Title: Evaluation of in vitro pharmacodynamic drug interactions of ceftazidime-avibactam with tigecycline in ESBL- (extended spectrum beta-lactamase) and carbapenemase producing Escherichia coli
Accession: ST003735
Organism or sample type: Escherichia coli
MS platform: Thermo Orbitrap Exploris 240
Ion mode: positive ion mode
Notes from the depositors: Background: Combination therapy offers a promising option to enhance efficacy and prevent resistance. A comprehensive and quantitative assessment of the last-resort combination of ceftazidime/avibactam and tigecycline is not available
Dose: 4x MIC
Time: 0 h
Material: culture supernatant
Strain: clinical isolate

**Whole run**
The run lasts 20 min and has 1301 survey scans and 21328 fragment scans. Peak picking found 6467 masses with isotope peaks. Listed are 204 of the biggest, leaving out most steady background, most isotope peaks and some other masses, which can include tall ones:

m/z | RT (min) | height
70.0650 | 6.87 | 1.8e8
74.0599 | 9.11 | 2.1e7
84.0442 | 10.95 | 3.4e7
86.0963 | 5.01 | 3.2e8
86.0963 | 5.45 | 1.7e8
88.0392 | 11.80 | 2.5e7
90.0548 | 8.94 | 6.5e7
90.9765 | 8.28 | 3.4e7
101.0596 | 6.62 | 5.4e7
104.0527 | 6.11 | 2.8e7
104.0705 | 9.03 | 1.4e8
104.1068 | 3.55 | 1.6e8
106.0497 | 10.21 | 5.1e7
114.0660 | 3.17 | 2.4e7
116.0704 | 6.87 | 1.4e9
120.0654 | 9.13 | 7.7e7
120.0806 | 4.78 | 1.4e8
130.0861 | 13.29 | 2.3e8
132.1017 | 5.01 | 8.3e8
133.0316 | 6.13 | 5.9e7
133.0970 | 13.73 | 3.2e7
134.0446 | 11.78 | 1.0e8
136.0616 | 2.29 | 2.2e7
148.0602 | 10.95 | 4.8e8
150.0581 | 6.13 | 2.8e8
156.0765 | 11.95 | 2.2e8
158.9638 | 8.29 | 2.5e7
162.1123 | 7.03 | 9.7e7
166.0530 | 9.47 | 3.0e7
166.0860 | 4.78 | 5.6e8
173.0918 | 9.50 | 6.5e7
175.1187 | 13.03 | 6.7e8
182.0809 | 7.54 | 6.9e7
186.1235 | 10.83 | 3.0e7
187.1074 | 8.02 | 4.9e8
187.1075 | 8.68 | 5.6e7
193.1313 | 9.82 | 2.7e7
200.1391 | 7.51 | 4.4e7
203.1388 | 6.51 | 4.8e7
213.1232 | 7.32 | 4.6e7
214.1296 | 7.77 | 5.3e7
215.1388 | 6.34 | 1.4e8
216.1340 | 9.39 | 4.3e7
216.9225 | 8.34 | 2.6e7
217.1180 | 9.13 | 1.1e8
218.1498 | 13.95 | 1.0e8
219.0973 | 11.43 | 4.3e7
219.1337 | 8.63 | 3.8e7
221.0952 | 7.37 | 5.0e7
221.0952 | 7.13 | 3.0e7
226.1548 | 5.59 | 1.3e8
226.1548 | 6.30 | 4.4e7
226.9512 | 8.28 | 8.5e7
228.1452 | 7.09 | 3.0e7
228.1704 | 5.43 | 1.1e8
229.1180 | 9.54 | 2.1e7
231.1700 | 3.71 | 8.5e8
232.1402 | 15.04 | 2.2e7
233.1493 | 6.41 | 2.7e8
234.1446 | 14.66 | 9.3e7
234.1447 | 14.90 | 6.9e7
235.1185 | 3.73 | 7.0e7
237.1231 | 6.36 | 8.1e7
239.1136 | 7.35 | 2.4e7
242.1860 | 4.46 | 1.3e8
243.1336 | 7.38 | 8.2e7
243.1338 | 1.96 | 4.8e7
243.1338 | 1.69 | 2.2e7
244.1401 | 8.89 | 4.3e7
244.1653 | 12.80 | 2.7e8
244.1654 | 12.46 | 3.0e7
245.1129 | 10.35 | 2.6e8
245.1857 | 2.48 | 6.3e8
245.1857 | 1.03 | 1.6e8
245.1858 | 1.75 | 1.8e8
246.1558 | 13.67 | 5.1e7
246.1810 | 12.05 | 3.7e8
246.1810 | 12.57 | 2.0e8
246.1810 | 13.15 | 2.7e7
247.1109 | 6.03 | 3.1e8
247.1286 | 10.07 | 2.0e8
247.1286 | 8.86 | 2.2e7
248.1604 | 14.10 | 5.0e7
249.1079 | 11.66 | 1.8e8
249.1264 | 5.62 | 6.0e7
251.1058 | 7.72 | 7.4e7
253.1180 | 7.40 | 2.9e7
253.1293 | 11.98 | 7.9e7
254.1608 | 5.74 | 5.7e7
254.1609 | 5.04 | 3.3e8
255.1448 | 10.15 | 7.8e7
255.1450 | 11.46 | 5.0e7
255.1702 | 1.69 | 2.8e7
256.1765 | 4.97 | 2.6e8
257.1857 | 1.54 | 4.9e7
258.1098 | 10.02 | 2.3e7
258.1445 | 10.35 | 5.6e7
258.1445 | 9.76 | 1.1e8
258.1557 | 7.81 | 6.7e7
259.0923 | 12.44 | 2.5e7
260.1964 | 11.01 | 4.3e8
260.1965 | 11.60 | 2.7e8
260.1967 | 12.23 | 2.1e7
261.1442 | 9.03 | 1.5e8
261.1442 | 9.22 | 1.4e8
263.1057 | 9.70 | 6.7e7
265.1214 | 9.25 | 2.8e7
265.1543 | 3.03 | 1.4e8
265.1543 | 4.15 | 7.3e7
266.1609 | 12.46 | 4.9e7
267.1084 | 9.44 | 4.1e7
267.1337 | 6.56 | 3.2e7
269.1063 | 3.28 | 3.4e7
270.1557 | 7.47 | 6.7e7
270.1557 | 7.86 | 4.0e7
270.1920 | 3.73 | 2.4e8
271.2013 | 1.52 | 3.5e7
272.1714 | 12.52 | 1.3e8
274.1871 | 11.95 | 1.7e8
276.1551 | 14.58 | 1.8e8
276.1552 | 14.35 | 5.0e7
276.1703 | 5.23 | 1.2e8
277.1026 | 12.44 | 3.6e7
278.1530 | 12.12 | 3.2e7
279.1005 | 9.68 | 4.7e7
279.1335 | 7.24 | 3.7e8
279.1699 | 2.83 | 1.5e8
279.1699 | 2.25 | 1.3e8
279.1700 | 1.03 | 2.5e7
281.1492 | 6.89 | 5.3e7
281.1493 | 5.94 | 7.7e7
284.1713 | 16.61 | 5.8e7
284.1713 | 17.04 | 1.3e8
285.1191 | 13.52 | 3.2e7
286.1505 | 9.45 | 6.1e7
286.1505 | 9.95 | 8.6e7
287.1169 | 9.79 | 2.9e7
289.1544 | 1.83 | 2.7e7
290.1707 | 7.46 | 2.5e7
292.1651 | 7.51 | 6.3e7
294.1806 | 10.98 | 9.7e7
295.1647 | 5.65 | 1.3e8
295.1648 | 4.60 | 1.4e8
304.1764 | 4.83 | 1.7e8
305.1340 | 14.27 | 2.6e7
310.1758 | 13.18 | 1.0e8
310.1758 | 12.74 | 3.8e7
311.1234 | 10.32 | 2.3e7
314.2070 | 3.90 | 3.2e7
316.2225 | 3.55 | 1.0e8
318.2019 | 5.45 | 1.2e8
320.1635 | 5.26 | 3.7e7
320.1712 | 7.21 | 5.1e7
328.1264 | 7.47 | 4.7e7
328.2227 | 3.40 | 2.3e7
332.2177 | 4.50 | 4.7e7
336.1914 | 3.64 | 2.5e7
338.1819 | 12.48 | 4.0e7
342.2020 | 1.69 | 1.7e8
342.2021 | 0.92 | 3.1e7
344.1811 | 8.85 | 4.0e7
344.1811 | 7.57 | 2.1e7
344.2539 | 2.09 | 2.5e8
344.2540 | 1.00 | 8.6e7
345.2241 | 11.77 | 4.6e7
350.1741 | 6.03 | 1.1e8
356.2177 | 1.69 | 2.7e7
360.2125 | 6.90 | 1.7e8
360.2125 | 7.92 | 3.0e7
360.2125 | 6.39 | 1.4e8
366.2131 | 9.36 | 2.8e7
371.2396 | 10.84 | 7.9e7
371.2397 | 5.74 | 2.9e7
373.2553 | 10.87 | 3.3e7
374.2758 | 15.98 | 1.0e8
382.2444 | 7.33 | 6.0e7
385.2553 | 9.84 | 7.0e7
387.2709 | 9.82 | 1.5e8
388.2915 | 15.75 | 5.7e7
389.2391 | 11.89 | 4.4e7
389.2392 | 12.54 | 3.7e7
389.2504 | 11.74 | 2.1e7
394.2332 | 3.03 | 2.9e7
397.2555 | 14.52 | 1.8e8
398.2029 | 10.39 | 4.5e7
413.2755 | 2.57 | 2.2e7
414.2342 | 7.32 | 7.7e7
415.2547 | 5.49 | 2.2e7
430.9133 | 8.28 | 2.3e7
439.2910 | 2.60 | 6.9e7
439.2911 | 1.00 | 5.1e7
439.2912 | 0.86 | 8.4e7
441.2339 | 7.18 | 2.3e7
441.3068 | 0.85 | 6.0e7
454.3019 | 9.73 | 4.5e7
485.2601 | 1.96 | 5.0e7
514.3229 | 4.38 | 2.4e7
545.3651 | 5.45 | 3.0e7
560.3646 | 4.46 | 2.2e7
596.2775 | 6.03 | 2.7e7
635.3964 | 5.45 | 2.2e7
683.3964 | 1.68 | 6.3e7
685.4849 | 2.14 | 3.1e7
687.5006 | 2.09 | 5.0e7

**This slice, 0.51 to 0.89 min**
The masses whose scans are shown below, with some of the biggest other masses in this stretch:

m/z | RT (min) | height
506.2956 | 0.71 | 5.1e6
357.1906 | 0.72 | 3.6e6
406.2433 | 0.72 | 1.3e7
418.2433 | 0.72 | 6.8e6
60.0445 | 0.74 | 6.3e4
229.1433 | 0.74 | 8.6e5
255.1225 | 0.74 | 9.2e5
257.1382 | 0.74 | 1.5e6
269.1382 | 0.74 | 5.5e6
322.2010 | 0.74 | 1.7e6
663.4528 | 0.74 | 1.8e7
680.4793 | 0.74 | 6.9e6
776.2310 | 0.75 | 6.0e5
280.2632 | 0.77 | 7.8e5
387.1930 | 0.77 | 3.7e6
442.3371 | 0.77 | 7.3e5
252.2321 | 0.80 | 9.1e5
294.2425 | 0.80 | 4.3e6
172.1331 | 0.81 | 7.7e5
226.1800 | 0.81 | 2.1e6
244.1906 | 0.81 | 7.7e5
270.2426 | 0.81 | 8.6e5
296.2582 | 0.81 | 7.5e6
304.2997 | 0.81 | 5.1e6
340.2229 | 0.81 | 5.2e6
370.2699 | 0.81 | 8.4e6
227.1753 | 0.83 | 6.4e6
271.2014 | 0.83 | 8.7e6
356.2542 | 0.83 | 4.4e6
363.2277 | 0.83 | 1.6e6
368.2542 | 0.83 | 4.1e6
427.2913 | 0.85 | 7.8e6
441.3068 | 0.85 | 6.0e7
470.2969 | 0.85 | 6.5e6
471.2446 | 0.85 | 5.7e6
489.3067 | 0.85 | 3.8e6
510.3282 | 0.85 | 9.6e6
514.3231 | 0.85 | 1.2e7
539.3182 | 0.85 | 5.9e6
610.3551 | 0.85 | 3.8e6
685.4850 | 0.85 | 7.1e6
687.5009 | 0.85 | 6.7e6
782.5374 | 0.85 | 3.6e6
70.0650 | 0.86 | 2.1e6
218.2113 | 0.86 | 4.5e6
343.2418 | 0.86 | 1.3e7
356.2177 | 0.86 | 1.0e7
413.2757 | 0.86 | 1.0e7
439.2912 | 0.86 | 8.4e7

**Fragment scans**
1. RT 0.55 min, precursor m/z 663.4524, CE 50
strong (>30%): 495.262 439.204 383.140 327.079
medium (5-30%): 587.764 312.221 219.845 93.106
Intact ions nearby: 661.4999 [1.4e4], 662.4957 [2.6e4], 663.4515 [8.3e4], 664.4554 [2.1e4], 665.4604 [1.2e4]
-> [M+H]+ of C42H63O4P; probably Tris(2,4-di-tert-butylphenyl)phosphate, CC(C)(C)c1ccc(OP(=O)(Oc2ccc(C(C)(C)C)cc2C(C)(C)C)Oc2ccc(C(C)(C)C)cc2C(C)(C)C)c(C(C)(C)C)c1 or a near isomer. Estimated probability 0.78. Class: Organic phosphoric acids and derivatives.
Ranked candidates for C42H63O4P [M+H]+:
- Tris(2,4-di-tert-butylphenyl)phosphate, CC(C)(C)c1ccc(OP(=O)(Oc2ccc(C(C)(C)C)cc2C(C)(C)C)Oc2ccc(C(C)(C)C)cc2C(C)(C)C)c(C(C)(C)C)c1: 0.40
- tris(3,5-ditert-butylphenyl) phosphate, CC(C)(C)c1cc(OP(=O)(Oc2cc(C(C)(C)C)cc(C(C)(C)C)c2)Oc2cc(C(C)(C)C)cc(C(C)(C)C)c2)cc(C(C)(C)C)c1: 0.03
- other: 0.57
Assigned peaks:
- m/z 327.079 C18H16O4P+
- m/z 383.140 C22H24O4P+
- m/z 439.204 C26H32O4P+

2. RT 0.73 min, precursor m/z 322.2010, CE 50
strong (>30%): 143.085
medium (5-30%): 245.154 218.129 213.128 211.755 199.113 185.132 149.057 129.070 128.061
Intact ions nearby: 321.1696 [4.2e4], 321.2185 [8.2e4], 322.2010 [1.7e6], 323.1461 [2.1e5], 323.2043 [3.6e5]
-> Likely formula C18H24O4 ([M+NH4]+, ion C18H28NO4+). Estimated probability 0.92.
Assigned peaks:
- m/z 129.070 C10H9+
- m/z 143.085 C11H11+
- m/z 185.132 C14H17+
- m/z 213.128 C15H17O+
- m/z 245.154 C16H21O2+

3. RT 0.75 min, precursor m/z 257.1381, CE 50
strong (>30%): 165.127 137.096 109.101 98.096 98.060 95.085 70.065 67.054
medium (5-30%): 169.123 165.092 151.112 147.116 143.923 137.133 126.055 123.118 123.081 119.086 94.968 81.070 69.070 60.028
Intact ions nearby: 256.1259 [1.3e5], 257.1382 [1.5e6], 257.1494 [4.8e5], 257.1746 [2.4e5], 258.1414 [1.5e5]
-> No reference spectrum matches. No formula scored well. Losses from the precursor: C6H10O5 to 95.085. Fragments with one fitting formula: 169.123 C10H17O2+, 165.127 C11H17O+, 151.112 C10H15O+, 147.116 C11H15+, 137.133 C10H17+, 137.096 C9H13O+, 119.086 C9H11+, 109.101 C8H13+, 98.096 C6H12N+, 98.060 C5H8NO+, 95.085 C7H11+, 81.070 C6H9+, 70.065 C4H8N+, 69.070 C5H9+, 67.054 C5H7+.

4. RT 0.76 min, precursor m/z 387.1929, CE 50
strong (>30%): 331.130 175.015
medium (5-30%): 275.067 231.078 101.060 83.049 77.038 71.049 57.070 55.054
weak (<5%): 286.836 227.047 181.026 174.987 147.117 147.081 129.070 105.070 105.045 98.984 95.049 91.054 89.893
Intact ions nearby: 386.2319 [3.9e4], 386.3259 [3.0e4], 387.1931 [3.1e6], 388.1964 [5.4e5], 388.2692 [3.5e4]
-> Ion formula probably C21H27N2O5+.

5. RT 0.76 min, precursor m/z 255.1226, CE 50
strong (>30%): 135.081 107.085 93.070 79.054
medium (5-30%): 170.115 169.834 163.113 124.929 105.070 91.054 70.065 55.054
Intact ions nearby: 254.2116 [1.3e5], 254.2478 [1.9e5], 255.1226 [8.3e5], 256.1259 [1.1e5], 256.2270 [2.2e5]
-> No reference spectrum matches. No formula scored well. Losses from the precursor: C6H10O5 to 93.070. Fragments with one fitting formula: 135.081 C9H11O+, 107.085 C8H11+, 105.070 C8H9+, 93.070 C7H9+, 91.054 C7H7+, 79.054 C6H7+, 70.065 C4H8N+, 55.054 C4H7+.

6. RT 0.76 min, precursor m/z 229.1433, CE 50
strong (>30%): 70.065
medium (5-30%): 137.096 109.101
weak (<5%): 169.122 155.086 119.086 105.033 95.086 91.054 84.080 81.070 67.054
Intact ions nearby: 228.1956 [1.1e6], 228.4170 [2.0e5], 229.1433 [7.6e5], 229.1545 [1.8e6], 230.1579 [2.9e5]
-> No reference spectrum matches. No formula scored well. Fragments with one fitting formula: 137.096 C9H13O+, 109.101 C8H13+, 70.065 C4H8N+. The spectrum may be mixed.

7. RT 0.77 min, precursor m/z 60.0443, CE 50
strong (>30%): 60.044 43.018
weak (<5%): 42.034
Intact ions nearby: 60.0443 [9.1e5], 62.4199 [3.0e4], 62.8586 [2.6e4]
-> Composition C2H6NO+; not identified further. Estimated probability 1.00. Class: Carboximidic acids and derivatives.
Assigned peaks:
- m/z 42.034 C2H4N+
- m/z 43.018 C2H3O+
- m/z 60.044 C2H6NO+ precursor

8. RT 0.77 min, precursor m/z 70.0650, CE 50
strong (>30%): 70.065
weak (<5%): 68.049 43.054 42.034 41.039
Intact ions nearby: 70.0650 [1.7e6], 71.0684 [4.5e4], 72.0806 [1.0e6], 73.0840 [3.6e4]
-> Likely formula C4H7N ([M+H]+, ion C4H8N+). Estimated probability 0.87.
Ranked candidates for C4H7N [M+H]+:
- 1-Pyrroline, C1=NCCC1: 0.37
- other: 0.63
Assigned peaks:
- m/z 41.039 C3H5+
- m/z 42.034 C2H4N+
- m/z 43.054 C3H7+
- m/z 70.065 C4H8N+ precursor

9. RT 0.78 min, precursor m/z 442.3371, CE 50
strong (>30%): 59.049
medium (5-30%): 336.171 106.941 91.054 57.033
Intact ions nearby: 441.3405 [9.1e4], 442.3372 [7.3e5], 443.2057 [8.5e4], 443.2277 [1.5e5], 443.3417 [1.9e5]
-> Tentatively PPG (7), CC(O)COC(C)COC(C)COC(C)COC(C)COC(C)COC(C)CO (C21H44O8, [M+NH4]+). Estimated probability 0.59.
Ranked candidates for C21H44O8 [M+NH4]+:
- PPG (7), CC(O)COC(C)COC(C)COC(C)COC(C)COC(C)COC(C)CO: 0.59
- other: 0.41
Assigned peaks:
- m/z 57.033 C3H5O+
- m/z 59.049 C3H7O+
- m/z 91.054 C7H7+

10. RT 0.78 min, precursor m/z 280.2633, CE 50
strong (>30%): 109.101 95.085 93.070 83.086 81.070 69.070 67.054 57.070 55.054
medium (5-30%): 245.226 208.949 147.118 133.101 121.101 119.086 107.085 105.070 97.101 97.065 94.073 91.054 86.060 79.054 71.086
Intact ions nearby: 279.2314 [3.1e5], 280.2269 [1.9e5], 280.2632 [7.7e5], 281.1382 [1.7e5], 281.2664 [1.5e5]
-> Tentatively the lipid FA 18:2 amide (C18H33NO, [M+H]+). Estimated probability 0.64.
Assigned peaks:
- m/z 55.054 C4H7+
- m/z 57.070 C4H9+
- m/z 67.054 C5H7+
- m/z 69.070 C5H9+
- m/z 71.086 C5H11+
- m/z 79.054 C6H7+
- m/z 81.070 C6H9+
- m/z 83.086 C6H11+
- m/z 86.060 C4H8NO+
- m/z 91.054 C7H7+
- m/z 93.070 C7H9+
- m/z 95.085 C7H11+
- m/z 97.065 C6H9O+
- m/z 97.101 C7H13+
- m/z 105.070 C8H9+
- m/z 107.085 C8H11+
- m/z 109.101 C8H13+
- m/z 119.086 C9H11+
- m/z 121.101 C9H13+
- m/z 133.101 C10H13+
- m/z 147.118 C11H15+
- m/z 245.226 C18H29+

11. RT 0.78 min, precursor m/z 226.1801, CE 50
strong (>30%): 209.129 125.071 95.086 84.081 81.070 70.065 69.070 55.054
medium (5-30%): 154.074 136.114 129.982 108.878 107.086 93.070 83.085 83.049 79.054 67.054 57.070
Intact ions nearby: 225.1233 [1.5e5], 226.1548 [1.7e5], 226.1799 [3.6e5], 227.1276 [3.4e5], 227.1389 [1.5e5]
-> Ion formula probably C13H24NO2+. Estimated probability 0.65. The spectrum may be mixed.
Assigned peaks:
- m/z 55.054 C4H7+
- m/z 57.070 C4H9+
- m/z 67.054 C5H7+
- m/z 69.070 C5H9+
- m/z 70.065 C4H8N+
- m/z 79.054 C6H7+
- m/z 81.070 C6H9+
- m/z 83.049 C5H7O+
- m/z 83.085 C6H11+
- m/z 84.081 C5H10N+
- m/z 93.070 C7H9+
- m/z 95.086 C7H11+
- m/z 107.086 C8H11+

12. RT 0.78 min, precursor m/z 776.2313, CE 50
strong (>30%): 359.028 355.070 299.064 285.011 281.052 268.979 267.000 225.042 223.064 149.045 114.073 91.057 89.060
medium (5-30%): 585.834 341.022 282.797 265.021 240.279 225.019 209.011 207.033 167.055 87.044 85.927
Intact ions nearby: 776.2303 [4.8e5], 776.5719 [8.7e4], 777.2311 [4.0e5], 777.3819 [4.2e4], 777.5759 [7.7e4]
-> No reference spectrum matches. No formula scored well. Fragments with one fitting formula: 89.060 C4H9O2+, 87.044 C4H7O2+.

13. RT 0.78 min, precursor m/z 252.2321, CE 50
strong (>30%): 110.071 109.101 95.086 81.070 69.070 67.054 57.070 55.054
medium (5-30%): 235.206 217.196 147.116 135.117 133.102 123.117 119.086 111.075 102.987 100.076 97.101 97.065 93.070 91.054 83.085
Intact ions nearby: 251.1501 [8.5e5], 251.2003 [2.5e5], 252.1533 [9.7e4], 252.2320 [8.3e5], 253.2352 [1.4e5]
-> Tentatively the lipid FA 16:2 amide (C16H29NO, [M+H]+). Estimated probability 0.52.
Assigned peaks:
- m/z 55.054 C4H7+
- m/z 57.070 C4H9+
- m/z 67.054 C5H7+
- m/z 69.070 C5H9+
- m/z 81.070 C6H9+
- m/z 83.085 C6H11+
- m/z 91.054 C7H7+
- m/z 93.070 C7H9+
- m/z 95.086 C7H11+
- m/z 97.065 C6H9O+
- m/z 97.101 C7H13+
- m/z 100.076 C5H10NO+
- m/z 109.101 C8H13+
- m/z 119.086 C9H11+
- m/z 123.117 C9H15+
- m/z 135.117 C10H15+
- m/z 217.196 C16H25+
- m/z 235.206 C16H27O+

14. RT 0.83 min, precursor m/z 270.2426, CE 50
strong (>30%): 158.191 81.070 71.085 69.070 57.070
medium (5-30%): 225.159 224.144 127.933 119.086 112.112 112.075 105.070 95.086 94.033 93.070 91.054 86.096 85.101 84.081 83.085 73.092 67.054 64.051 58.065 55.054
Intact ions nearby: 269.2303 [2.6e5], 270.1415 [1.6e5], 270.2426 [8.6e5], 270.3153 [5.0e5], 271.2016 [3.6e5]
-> Composition C16H32NO2+; not identified further. Estimated probability 0.98.
Assigned peaks:
- m/z 55.054 C4H7+
- m/z 57.070 C4H9+
- m/z 58.065 C3H8N+
- m/z 67.054 C5H7+
- m/z 69.070 C5H9+
- m/z 71.085 C5H11+
- m/z 81.070 C6H9+
- m/z 83.085 C6H11+
- m/z 84.081 C5H10N+
- m/z 85.101 C6H13+
- m/z 86.096 C5H12N+
- m/z 91.054 C7H7+
- m/z 93.070 C7H9+
- m/z 95.086 C7H11+
- m/z 105.070 C8H9+
- m/z 112.075 C6H10NO+
- m/z 112.112 C7H14N+
- m/z 119.086 C9H11+
- m/z 158.191 C10H24N+

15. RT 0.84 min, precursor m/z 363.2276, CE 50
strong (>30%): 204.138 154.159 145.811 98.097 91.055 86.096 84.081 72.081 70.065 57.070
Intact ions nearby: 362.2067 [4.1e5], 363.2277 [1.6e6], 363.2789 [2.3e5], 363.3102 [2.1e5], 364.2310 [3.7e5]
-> Ion formula probably C20H31N2O4+. Estimated probability 0.69.
Assigned peaks:
- m/z 57.070 C4H9+
- m/z 70.065 C4H8N+
- m/z 72.081 C4H10N+
- m/z 84.081 C5H10N+
- m/z 86.096 C5H12N+
- m/z 91.055 C7H7+
- m/z 98.097 C6H12N+
- m/z 154.159 C10H20N+
- m/z 204.138 C13H18NO+

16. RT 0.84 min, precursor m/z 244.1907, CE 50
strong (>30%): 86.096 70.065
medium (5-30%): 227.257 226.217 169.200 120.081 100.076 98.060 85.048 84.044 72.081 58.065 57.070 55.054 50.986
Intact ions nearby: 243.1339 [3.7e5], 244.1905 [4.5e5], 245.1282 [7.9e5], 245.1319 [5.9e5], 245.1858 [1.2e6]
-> Ion formula probably C13H26NO3+. Estimated probability 0.81.
Assigned peaks:
- m/z 55.054 C4H7+
- m/z 57.070 C4H9+
- m/z 58.065 C3H8N+
- m/z 70.065 C4H8N+
- m/z 72.081 C4H10N+
- m/z 84.044 C4H6NO+
- m/z 86.096 C5H12N+
- m/z 98.060 C5H8NO+
- m/z 100.076 C5H10NO+
- m/z 120.081 C8H10N+

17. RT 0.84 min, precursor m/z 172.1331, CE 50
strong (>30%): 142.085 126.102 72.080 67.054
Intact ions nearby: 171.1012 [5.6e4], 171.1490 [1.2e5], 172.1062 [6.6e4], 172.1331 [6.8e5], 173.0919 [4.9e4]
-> Composition C9H18NO2+; not identified further. Estimated probability 0.93.
Assigned peaks:
- m/z 67.054 C5H7+
- m/z 72.080 C4H10N+

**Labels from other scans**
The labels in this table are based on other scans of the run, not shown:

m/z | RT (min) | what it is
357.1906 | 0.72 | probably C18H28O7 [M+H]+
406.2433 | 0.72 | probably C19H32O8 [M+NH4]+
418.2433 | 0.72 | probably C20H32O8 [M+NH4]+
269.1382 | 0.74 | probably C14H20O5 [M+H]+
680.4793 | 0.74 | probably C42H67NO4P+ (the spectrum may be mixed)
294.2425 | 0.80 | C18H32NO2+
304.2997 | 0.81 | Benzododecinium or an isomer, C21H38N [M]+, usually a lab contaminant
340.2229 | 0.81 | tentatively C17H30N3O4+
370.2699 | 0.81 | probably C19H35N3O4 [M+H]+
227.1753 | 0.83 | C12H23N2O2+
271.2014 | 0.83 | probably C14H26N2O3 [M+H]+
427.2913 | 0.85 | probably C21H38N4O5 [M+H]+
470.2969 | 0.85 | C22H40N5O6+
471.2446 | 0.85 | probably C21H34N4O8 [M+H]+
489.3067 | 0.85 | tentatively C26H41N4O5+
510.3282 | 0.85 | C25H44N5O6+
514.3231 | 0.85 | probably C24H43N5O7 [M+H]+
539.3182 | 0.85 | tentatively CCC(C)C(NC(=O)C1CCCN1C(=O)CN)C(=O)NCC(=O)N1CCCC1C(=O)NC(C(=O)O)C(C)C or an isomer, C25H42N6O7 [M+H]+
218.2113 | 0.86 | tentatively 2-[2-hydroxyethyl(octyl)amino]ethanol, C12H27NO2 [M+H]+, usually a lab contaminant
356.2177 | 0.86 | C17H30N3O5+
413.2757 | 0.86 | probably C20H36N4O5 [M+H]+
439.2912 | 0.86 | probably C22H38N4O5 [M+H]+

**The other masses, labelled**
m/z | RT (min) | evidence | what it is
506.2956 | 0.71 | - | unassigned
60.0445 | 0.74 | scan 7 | C2H6NO+
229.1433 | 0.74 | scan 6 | unassigned
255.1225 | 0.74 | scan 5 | unassigned
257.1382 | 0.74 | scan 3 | unassigned
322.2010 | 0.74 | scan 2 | probably C18H24O4 [M+NH4]+
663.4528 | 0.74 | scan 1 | likely Tris(2,4-di-tert-butylphenyl)phosphate or an isomer, C42H63O4P [M+H]+, usually a lab contaminant
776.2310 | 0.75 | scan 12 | unassigned
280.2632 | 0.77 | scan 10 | tentatively FA 18:2 amide, C18H33NO [M+H]+
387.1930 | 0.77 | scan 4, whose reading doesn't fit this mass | unassigned
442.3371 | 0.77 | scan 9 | tentatively PPG (7), C21H44O8 [M+NH4]+, usually a lab contaminant
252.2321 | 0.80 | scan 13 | tentatively FA 16:2 amide, C16H29NO [M+H]+
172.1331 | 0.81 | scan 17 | C9H18NO2+
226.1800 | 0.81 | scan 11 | tentatively C13H24NO2+ (the spectrum may be mixed)
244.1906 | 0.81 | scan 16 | tentatively C13H26NO3+
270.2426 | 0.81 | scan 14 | C16H32NO2+
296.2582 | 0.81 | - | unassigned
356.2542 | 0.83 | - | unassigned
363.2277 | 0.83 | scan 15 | tentatively C20H31N2O4+
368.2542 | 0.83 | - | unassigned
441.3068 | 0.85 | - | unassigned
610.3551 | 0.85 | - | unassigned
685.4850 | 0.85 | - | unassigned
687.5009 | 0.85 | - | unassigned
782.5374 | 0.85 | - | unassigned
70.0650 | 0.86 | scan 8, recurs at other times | probably C4H7N [M+H]+ (perhaps background, or a peak's tail)
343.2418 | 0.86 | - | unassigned